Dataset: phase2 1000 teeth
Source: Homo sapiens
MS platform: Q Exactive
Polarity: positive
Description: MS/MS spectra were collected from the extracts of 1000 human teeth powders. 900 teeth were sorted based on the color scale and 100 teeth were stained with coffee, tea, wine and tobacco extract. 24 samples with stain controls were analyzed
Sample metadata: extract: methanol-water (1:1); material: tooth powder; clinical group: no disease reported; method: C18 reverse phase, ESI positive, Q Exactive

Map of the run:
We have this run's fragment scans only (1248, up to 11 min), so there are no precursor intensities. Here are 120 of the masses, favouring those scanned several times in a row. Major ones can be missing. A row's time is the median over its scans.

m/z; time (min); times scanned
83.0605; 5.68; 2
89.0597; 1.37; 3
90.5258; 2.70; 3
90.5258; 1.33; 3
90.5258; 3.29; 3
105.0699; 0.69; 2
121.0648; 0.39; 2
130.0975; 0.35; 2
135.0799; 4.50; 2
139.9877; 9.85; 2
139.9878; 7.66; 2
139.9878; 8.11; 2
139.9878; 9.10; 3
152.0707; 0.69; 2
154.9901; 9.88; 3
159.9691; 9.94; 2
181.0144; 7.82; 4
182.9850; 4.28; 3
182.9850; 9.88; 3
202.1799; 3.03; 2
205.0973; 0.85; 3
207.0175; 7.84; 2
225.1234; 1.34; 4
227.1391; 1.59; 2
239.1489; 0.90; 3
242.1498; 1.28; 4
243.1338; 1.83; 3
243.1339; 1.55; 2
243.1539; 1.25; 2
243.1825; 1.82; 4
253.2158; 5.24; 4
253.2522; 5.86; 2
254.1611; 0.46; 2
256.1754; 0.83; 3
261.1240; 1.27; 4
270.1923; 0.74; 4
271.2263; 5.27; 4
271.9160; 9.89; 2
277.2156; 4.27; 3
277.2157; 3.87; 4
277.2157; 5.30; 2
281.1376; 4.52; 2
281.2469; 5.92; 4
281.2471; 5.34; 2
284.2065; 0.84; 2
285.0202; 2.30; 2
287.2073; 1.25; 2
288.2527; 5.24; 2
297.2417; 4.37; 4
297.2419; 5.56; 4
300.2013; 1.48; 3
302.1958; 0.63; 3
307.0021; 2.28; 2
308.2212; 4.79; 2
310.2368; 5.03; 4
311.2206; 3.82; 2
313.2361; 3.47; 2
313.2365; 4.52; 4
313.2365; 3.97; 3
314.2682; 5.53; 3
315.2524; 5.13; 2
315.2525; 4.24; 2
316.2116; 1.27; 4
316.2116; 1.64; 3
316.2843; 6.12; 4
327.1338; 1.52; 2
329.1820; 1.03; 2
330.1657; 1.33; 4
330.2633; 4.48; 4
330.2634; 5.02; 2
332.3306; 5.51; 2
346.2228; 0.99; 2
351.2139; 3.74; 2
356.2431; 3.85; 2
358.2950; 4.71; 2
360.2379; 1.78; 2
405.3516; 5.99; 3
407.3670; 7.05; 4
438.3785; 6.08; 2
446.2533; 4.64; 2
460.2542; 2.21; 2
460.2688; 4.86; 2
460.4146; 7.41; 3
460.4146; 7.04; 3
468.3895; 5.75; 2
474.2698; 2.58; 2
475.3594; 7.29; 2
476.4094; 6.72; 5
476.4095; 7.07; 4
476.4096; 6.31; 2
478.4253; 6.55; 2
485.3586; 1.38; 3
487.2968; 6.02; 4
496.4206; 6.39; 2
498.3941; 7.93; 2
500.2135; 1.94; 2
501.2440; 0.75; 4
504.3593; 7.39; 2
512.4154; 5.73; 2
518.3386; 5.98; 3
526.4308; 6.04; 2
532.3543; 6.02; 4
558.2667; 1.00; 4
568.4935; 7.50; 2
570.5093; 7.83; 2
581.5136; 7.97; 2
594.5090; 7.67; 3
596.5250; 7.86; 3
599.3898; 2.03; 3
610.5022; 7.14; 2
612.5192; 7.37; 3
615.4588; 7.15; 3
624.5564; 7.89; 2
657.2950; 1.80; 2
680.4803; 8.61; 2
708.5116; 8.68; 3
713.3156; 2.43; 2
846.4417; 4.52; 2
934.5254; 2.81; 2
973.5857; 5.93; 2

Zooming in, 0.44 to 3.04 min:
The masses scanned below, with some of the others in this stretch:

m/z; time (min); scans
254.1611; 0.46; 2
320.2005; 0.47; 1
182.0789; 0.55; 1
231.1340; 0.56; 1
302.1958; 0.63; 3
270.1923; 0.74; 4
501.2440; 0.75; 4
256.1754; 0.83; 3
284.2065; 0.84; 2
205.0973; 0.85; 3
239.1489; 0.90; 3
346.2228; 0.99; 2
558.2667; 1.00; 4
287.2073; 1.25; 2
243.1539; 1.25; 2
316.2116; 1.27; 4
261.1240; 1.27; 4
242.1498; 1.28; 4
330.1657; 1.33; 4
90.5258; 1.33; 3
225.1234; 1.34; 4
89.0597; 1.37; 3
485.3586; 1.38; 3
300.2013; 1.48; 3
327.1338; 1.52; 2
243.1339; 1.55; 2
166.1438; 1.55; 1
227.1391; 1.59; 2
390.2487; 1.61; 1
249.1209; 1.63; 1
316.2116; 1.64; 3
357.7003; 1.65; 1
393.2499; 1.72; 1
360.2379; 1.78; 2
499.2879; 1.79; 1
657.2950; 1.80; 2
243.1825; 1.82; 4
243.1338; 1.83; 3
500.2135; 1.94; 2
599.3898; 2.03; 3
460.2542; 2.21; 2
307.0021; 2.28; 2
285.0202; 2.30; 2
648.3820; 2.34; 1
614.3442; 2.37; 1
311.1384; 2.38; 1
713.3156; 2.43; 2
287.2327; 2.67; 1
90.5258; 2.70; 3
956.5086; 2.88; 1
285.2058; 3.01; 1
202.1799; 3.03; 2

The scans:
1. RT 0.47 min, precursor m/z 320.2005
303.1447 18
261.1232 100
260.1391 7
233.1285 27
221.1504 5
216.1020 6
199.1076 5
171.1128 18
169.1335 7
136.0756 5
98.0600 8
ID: Low-mass fragments fit 171.1128 C8H15N2O2+, 169.1335 C9H17N2O+, 98.0600 C5H8NO+. Formula: undetermined. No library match.

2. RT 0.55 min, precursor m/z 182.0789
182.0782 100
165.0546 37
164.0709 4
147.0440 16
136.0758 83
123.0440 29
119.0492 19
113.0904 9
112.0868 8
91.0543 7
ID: Tentative composition C7H13NNaO3+. This ion alone may not settle the call.

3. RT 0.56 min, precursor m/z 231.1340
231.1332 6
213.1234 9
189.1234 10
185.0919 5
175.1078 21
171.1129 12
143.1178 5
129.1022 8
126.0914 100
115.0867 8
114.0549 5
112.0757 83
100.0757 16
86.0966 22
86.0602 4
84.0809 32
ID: Tentatively N,N'-Diacetyl-lysine, CC(=O)NCCCCC(NC(C)=O)C(=O)O or a related isomer (C10H18N2O4, [M+H]+). (p = 0.51).
Chance of each structure for C10H18N2O4 [M+H]+: N,N'-Diacetyl-lysine, CC(=O)NCCCCC(NC(C)=O)C(=O)O 0.35; none of these 0.65
Annotated peaks: m/z 231.1332 C10H19N2O4+ (precursor); m/z 213.1234 C10H17N2O3+ (H2O lost); m/z 189.1234 C8H17N2O3+ (C2H2O lost); m/z 185.0919 C8H13N2O3+ (C2H6O lost); m/z 175.1078 C7H15N2O3+ (C3H4O lost); m/z 171.1129 C8H15N2O2+ (C2H4O2 lost); m/z 143.1178 C7H15N2O+ (C3H4O3 lost); m/z 129.1022 C6H13N2O+; m/z 126.0914 C7H12NO+; m/z 115.0867 C5H11N2O+; m/z 114.0549 C5H8NO2+; m/z 112.0757 C6H10NO+; m/z 100.0757 C5H10NO+; m/z 86.0966 C5H12N+; m/z 86.0602 C4H8NO+; m/z 84.0809 C5H10N+

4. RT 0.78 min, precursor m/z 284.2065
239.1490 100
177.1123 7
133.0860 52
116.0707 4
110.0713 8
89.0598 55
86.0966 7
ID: C12H30NO6+; most likely C12H26O6 as [M+NH4]+. No structure assigned. (p = 0.84). Likely class: Organooxygen compounds.
Annotated peaks: m/z 239.1490 C10H23O6+ (C2H7N lost); m/z 133.0860 C6H13O3+; m/z 89.0598 C4H9O2+

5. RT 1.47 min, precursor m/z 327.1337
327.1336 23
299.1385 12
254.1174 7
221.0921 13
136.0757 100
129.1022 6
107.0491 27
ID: [M+H]+ of C18H18N2O4; probably O=C1NC(Cc2ccc(O)cc2)C(=O)NC1Cc1ccc(O)cc1 or a near isomer. (p = 0.79).
Annotated peaks: m/z 327.1336 C18H19N2O4+ (precursor); m/z 299.1385 C17H19N2O3+ (CO lost); m/z 254.1174 C16H16NO2+ (C2H3NO2 lost); m/z 221.0921 C11H13N2O3+; m/z 136.0757 C8H10NO+; m/z 129.1022 C6H13N2O+; m/z 107.0491 C7H7O+

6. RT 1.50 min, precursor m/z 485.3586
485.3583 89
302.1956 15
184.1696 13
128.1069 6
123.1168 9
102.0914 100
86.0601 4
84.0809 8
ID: Likely CC1(C)CC(OC(=O)CCC(=O)OC2CC(C)(C)N(CCO)C(C)(C)C2)CC(C)(C)N1CCO (C26H48N2O6, [M+H]+). (p = 0.71).
Chance of each structure for C26H48N2O6 [M+H]+: CC1(C)CC(OC(=O)CCC(=O)OC2CC(C)(C)N(CCO)C(C)(C)C2)CC(C)(C)N1CCO 0.71; CCON1C(C)(C)CC(OC(=O)CCC(=O)OC2CC(C)(C)N(OCC)C(C)(C)C2)CC1(C)C 0.04; none of these 0.25
Annotated peaks: m/z 485.3583 C26H49N2O6+ (precursor); m/z 302.1956 C15H28NO5+; m/z 184.1696 C11H22NO+; m/z 128.1069 C7H14NO+; m/z 123.1168 C9H15+; m/z 102.0914 C5H12NO+; m/z 86.0601 C4H8NO+; m/z 84.0809 C5H10N+ tetrahydropyridinium (piperidine type)

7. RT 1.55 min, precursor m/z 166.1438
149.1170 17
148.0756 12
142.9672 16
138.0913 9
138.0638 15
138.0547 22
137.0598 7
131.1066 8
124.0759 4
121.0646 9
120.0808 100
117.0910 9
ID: Tentative composition C7H20NO3+. This scan alone may not settle the call. Some main peaks are unassigned, so the spectrum may be mixed.

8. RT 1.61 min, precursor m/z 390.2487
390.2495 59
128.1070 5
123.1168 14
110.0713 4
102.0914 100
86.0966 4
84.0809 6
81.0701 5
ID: C19H36NO7+; most likely C19H35NO7 as [M+H]+. No structure assigned. (p = 0.70).
Annotated peaks: m/z 390.2495 C19H36NO7+ (precursor); m/z 128.1070 C7H14NO+; m/z 123.1168 C9H15+; m/z 102.0914 C5H12NO+; m/z 86.0966 C5H12N+; m/z 84.0809 C5H10N+; m/z 81.0701 C6H9+

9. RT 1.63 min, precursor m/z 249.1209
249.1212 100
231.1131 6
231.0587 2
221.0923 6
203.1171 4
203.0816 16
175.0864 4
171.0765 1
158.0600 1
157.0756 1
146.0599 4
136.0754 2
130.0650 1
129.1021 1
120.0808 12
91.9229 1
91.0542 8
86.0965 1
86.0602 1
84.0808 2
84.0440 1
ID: C11H18N2NaO3+; most likely C11H18N2O3 as [M+Na]+. No structure assigned. This ion alone may not settle the call. (p = 0.76).
Annotated peaks: m/z 249.1212 C11H18N2NaO3+ (precursor); m/z 175.0864 C10H11N2O+; m/z 171.0765 C7H11N2O3+ (C4H7Na lost); m/z 158.0600 C10H8NO+; m/z 157.0756 C10H9N2+; m/z 146.0599 C9H8NO+; m/z 136.0754 C8H10NO+; m/z 130.0650 C9H8N+; m/z 129.1021 C6H13N2O+; m/z 120.0808 C8H10N+; m/z 91.0542 C7H7+; m/z 86.0965 C5H12N+; m/z 86.0602 C4H8NO+; m/z 84.0808 C5H10N+; m/z 84.0440 C4H6NO+

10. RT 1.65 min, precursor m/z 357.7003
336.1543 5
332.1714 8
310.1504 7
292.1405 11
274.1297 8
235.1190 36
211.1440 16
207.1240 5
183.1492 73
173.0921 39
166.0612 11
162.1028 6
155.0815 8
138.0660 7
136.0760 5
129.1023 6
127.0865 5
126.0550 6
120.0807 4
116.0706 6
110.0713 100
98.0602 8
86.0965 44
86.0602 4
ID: Low-mass fragments fit 155.0815 C7H11N2O2+, 138.0660 C6H8N3O+, 136.0760 C8H10NO+, 129.1023 C6H13N2O+, 127.0865 C6H11N2O+, 126.0550 C6H8NO2+, 116.0706 C5H10NO2+, 110.0713 C5H8N3+, 98.0602 C5H8NO+, 86.0965 C5H12N+. Possible markers: 110.0713 (histidine immonium), 86.0965 (leucine or isoleucine immonium). Formula: undetermined. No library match.

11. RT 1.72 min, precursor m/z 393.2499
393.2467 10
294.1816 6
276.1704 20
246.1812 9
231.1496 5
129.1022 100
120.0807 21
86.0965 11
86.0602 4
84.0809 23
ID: [M+H]+ of C20H32N4O4; probably Phe-Lys-Val, CC(C)C(NC(=O)C(CCCCN)NC(=O)C(N)Cc1ccccc1)C(=O)O or a near isomer. (p = 0.72).
Annotated peaks: m/z 393.2467 C20H33N4O4+ (precursor); m/z 294.1816 C15H24N3O3+ (C5H9NO lost); m/z 276.1704 C15H22N3O2+; m/z 246.1812 C11H24N3O3+; m/z 231.1496 C14H19N2O+; m/z 129.1022 C6H13N2O+; m/z 120.0807 C8H10N+; m/z 86.0965 C5H12N+; m/z 86.0602 C4H8NO+; m/z 84.0809 C5H10N+

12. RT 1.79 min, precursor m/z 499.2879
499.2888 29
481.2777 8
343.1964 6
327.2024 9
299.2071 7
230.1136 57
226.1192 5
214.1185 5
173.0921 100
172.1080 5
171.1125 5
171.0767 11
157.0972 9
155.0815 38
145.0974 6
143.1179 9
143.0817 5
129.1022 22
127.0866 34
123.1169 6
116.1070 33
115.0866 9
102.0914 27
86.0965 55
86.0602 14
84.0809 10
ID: Low-mass fragments fit 173.0921 C7H13N2O3+, 171.0767 C7H11N2O3+, 157.0972 C7H13N2O2+, 155.0815 C7H11N2O2+, 145.0974 C6H13N2O2+, 143.1179 C7H15N2O+, 143.0817 C6H11N2O2+, 129.1022 C6H13N2O+, 127.0866 C6H11N2O+, 123.1169 C9H15+, 116.1070 C6H14NO+, 115.0866 C5H11N2O+, 102.0914 C5H12NO+, 86.0965 C5H12N+, 86.0602 C4H8NO+, 84.0809 C5H10N+. Possible markers: 86.0965 (leucine or isoleucine immonium). Tentative formulas, best first: C22H39N6O7+ 0.36. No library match.

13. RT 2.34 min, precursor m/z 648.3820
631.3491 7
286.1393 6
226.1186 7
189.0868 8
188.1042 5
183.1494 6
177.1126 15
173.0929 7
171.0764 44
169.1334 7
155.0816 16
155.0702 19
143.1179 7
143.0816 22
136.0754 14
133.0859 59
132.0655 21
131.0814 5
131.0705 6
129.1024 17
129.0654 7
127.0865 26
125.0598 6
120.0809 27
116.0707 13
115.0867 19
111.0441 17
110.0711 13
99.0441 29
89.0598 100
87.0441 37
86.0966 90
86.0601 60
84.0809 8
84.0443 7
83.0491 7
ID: Low-mass fragments fit 171.0764 C7H11N2O3+, 169.1334 C9H17N2O+, 155.0816 C7H11N2O2+, 155.0702 C8H11O3+, 143.1179 C7H15N2O+, 143.0816 C6H11N2O2+, 136.0754 C8H10NO+, 133.0859 C6H13O3+, 132.0655 C5H10NO3+, 131.0814 C5H11N2O2+, 131.0705 C6H11O3+, 129.1024 C6H13N2O+, 129.0654 C5H9N2O2+, 127.0865 C6H11N2O+, 125.0598 C7H9O2+, 120.0809 C8H10N+, 116.0707 C5H10NO2+, 115.0867 C5H11N2O+, 111.0441 C6H7O2+, 110.0711 C5H8N3+, 99.0441 C5H7O2+, 89.0598 C4H9O2+, 87.0441 C4H7O2+, 86.0966 C5H12N+, 86.0601 C4H8NO+, 84.0809 C5H10N+, 84.0443 C4H6NO+, 83.0491 C5H7O+. Possible markers: 133.0859 (polyethylene glycol unit), 120.0809 (phenylalanine immonium), 89.0598 (polyethylene glycol unit). Tentative formulas, best first: C32H55N3NaO9+ 0.11. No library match.

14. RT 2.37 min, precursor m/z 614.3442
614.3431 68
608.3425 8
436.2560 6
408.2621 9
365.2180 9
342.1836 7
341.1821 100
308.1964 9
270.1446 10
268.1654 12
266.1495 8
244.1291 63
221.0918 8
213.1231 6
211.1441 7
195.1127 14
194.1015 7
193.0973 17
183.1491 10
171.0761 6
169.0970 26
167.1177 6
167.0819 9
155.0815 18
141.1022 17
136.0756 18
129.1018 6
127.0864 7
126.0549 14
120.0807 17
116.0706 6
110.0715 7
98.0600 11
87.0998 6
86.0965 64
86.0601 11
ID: Low-mass fragments fit 171.0761 C7H11N2O3+, 169.0970 C8H13N2O2+, 167.1177 C9H15N2O+, 167.0819 C8H11N2O2+, 155.0815 C7H11N2O2+, 141.1022 C7H13N2O+, 136.0756 C8H10NO+, 127.0864 C6H11N2O+, 126.0549 C6H8NO2+, 120.0807 C8H10N+, 116.0706 C5H10NO2+, 110.0715 C5H8N3+, 98.0600 C5H8NO+, 86.0965 C5H12N+, 86.0601 C4H8NO+. Possible markers: 136.0756 (tyrosine immonium), 120.0807 (phenylalanine immonium), 86.0965 (leucine or isoleucine immonium). Formula: undetermined. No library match.

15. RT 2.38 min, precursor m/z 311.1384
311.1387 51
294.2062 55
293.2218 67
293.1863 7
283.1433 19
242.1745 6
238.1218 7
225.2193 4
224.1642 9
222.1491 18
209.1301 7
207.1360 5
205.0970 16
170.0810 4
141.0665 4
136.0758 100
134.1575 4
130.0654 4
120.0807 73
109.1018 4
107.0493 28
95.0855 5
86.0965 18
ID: C18H19N2O3+; most likely C18H18N2O3 as [M+H]+. No structure assigned. (p = 0.89).
Chance of each structure: cyclo(L-Tyr-Phe), O=C1NC(Cc2ccc(O)cc2)C(=O)NC1Cc1ccccc1 as [M+H]+ 0.29; Tyr-Phe, NC(Cc1ccc(O)cc1)C(=O)NC(Cc1ccccc1)C(=O)O as [M+H-H2O]+ 0.03; none of these 0.68
Annotated peaks: m/z 311.1387 C18H19N2O3+ (precursor); m/z 283.1433 C17H19N2O2+ (CO lost); m/z 238.1218 C16H16NO+ (C2H3NO2 lost); m/z 205.0970 C11H13N2O2+; m/z 170.0810 C8H12NO3+; m/z 141.0665 C6H9N2O2+; m/z 136.0758 C8H10NO+; m/z 130.0654 C9H8N+; m/z 120.0807 C8H10N+; m/z 109.1018 C8H13+; m/z 107.0493 C7H7O+; m/z 95.0855 C7H11+; m/z 86.0965 C5H12N+

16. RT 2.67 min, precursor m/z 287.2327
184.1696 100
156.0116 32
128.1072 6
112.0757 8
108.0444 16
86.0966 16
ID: Low-mass fragments fit 128.1072 C7H14NO+, 112.0757 C6H10NO+, 86.0966 C5H12N+. Possible markers: 86.0966 (leucine or isoleucine immonium). Formula: undetermined. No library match.

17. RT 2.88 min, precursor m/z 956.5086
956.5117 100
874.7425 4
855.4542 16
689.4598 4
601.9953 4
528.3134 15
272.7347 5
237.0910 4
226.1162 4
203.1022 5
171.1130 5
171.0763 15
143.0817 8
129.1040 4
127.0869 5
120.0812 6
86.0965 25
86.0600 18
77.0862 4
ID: Low-mass fragments fit 171.1130 C8H15N2O2+, 171.0763 C7H11N2O3+, 143.0817 C6H11N2O2+, 127.0869 C6H11N2O+, 120.0812 C8H10N+, 86.0965 C5H12N+, 86.0600 C4H8NO+. Possible markers: 120.0812 (phenylalanine immonium), 86.0965 (leucine or isoleucine immonium). Formula: undetermined. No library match.

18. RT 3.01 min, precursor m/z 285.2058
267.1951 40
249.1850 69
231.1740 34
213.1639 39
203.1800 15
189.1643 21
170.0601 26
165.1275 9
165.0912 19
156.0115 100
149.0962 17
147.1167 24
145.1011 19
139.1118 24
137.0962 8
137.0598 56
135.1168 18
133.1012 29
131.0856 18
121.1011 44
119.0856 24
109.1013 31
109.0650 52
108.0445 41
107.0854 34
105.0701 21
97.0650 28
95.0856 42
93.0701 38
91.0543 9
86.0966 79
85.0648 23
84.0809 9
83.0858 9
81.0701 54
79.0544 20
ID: Losses from the precursor: H2O to 267.1951, 2 H2O to 249.1850, 3 H2O to 231.1740. Low-mass fragments fit 165.1275 C11H17O+, 139.1118 C9H15O+, 137.0962 C9H13O+, 135.1168 C10H15+, 121.1011 C9H13+, 109.1013 C8H13+, 109.0650 C7H9O+, 107.0854 C8H11+, 97.0650 C6H9O+, 95.0856 C7H11+, 93.0701 C7H9+, 86.0966 C5H12N+, 85.0648 C5H9O+, 84.0809 C5H10N+, 83.0858 C6H11+, 81.0701 C6H9+, 79.0544 C6H7+. Possible markers: 86.0966 (leucine or isoleucine immonium). Formula: undetermined. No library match.

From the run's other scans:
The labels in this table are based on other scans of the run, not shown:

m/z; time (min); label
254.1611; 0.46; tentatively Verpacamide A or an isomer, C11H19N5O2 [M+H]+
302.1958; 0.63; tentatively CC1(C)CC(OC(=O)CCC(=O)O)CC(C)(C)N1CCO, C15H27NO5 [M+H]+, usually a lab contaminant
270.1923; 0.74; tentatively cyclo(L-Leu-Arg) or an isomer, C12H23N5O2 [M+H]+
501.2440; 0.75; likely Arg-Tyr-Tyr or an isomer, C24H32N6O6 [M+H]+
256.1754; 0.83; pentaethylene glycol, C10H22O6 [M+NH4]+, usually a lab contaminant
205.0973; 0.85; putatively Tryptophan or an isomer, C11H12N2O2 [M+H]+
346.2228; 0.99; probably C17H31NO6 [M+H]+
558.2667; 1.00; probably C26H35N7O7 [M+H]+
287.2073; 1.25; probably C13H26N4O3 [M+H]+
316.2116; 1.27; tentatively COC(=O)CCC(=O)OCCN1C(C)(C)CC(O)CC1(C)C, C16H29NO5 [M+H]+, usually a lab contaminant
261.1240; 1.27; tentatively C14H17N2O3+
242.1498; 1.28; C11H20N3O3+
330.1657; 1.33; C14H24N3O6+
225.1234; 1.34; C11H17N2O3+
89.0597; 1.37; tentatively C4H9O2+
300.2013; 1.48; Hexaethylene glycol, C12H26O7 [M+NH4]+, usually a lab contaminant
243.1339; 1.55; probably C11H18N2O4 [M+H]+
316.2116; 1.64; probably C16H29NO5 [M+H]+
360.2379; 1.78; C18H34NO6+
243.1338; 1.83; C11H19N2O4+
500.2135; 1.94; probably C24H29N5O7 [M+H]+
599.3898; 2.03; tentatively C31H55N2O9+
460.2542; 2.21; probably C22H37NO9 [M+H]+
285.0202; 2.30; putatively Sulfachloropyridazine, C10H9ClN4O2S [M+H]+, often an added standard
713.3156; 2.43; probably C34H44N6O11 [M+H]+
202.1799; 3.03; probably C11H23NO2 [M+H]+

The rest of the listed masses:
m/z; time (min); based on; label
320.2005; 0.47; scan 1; unknown
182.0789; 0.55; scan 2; tentatively C7H13NNaO3+
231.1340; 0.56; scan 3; tentatively N,N'-Diacetyl-lysine or an isomer, C10H18N2O4 [M+H]+
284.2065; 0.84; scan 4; probably C12H26O6 [M+NH4]+
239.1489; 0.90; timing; probably [M+H]+ of the molecule that gives 256.1754 (pentaethylene glycol), usually a lab contaminant
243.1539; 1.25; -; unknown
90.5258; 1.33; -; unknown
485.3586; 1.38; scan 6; likely CC1(C)CC(OC(=O)CCC(=O)OC2CC(C)(C)N(CCO)C(C)(C)C2)CC(C)(C)N1CCO, C26H48N2O6 [M+H]+, usually a lab contaminant
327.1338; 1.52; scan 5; likely O=C1NC(Cc2ccc(O)cc2)C(=O)NC1Cc1ccc(O)cc1 or an isomer, C18H18N2O4 [M+H]+
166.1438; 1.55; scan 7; tentatively C7H20NO3+ (the spectrum may be mixed)
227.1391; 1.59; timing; probably [M+H]+ of the molecule that gives 249.1209 (C11H18N2O3)
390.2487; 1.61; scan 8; probably C19H35NO7 [M+H]+
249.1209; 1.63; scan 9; probably C11H18N2O3 [M+Na]+
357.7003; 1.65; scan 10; unknown
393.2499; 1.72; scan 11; likely Phe-Lys-Val or an isomer, C20H32N4O4 [M+H]+
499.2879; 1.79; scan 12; unknown
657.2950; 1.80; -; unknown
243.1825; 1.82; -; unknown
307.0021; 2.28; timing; probably [M+Na]+ of the molecule that gives 285.0202 (putatively Sulfachloropyridazine), often an added standard
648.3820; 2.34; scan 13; unknown
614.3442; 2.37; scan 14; unknown
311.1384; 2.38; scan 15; probably C18H18N2O3 [M+H]+
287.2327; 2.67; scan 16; unknown
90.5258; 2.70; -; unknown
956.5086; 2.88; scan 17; unknown
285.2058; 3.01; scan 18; unknown

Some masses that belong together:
- At 0.83 min, 2 masses probably come from one molecule, pentaethylene glycol (C10H22O6), usually a lab contaminant: 256.1754 [M+NH4]+ and 239.1489 [M+H]+.
- At 1.63 min, 2 masses probably come from one molecule, C11H18N2O3: 249.1209 [M+Na]+ and 227.1391 [M+H]+.
- At 2.30 min, 2 masses probably come from one molecule, putatively Sulfachloropyridazine (C10H9ClN4O2S), often an added standard: 285.0202 [M+H]+ and 307.0021 [M+Na]+.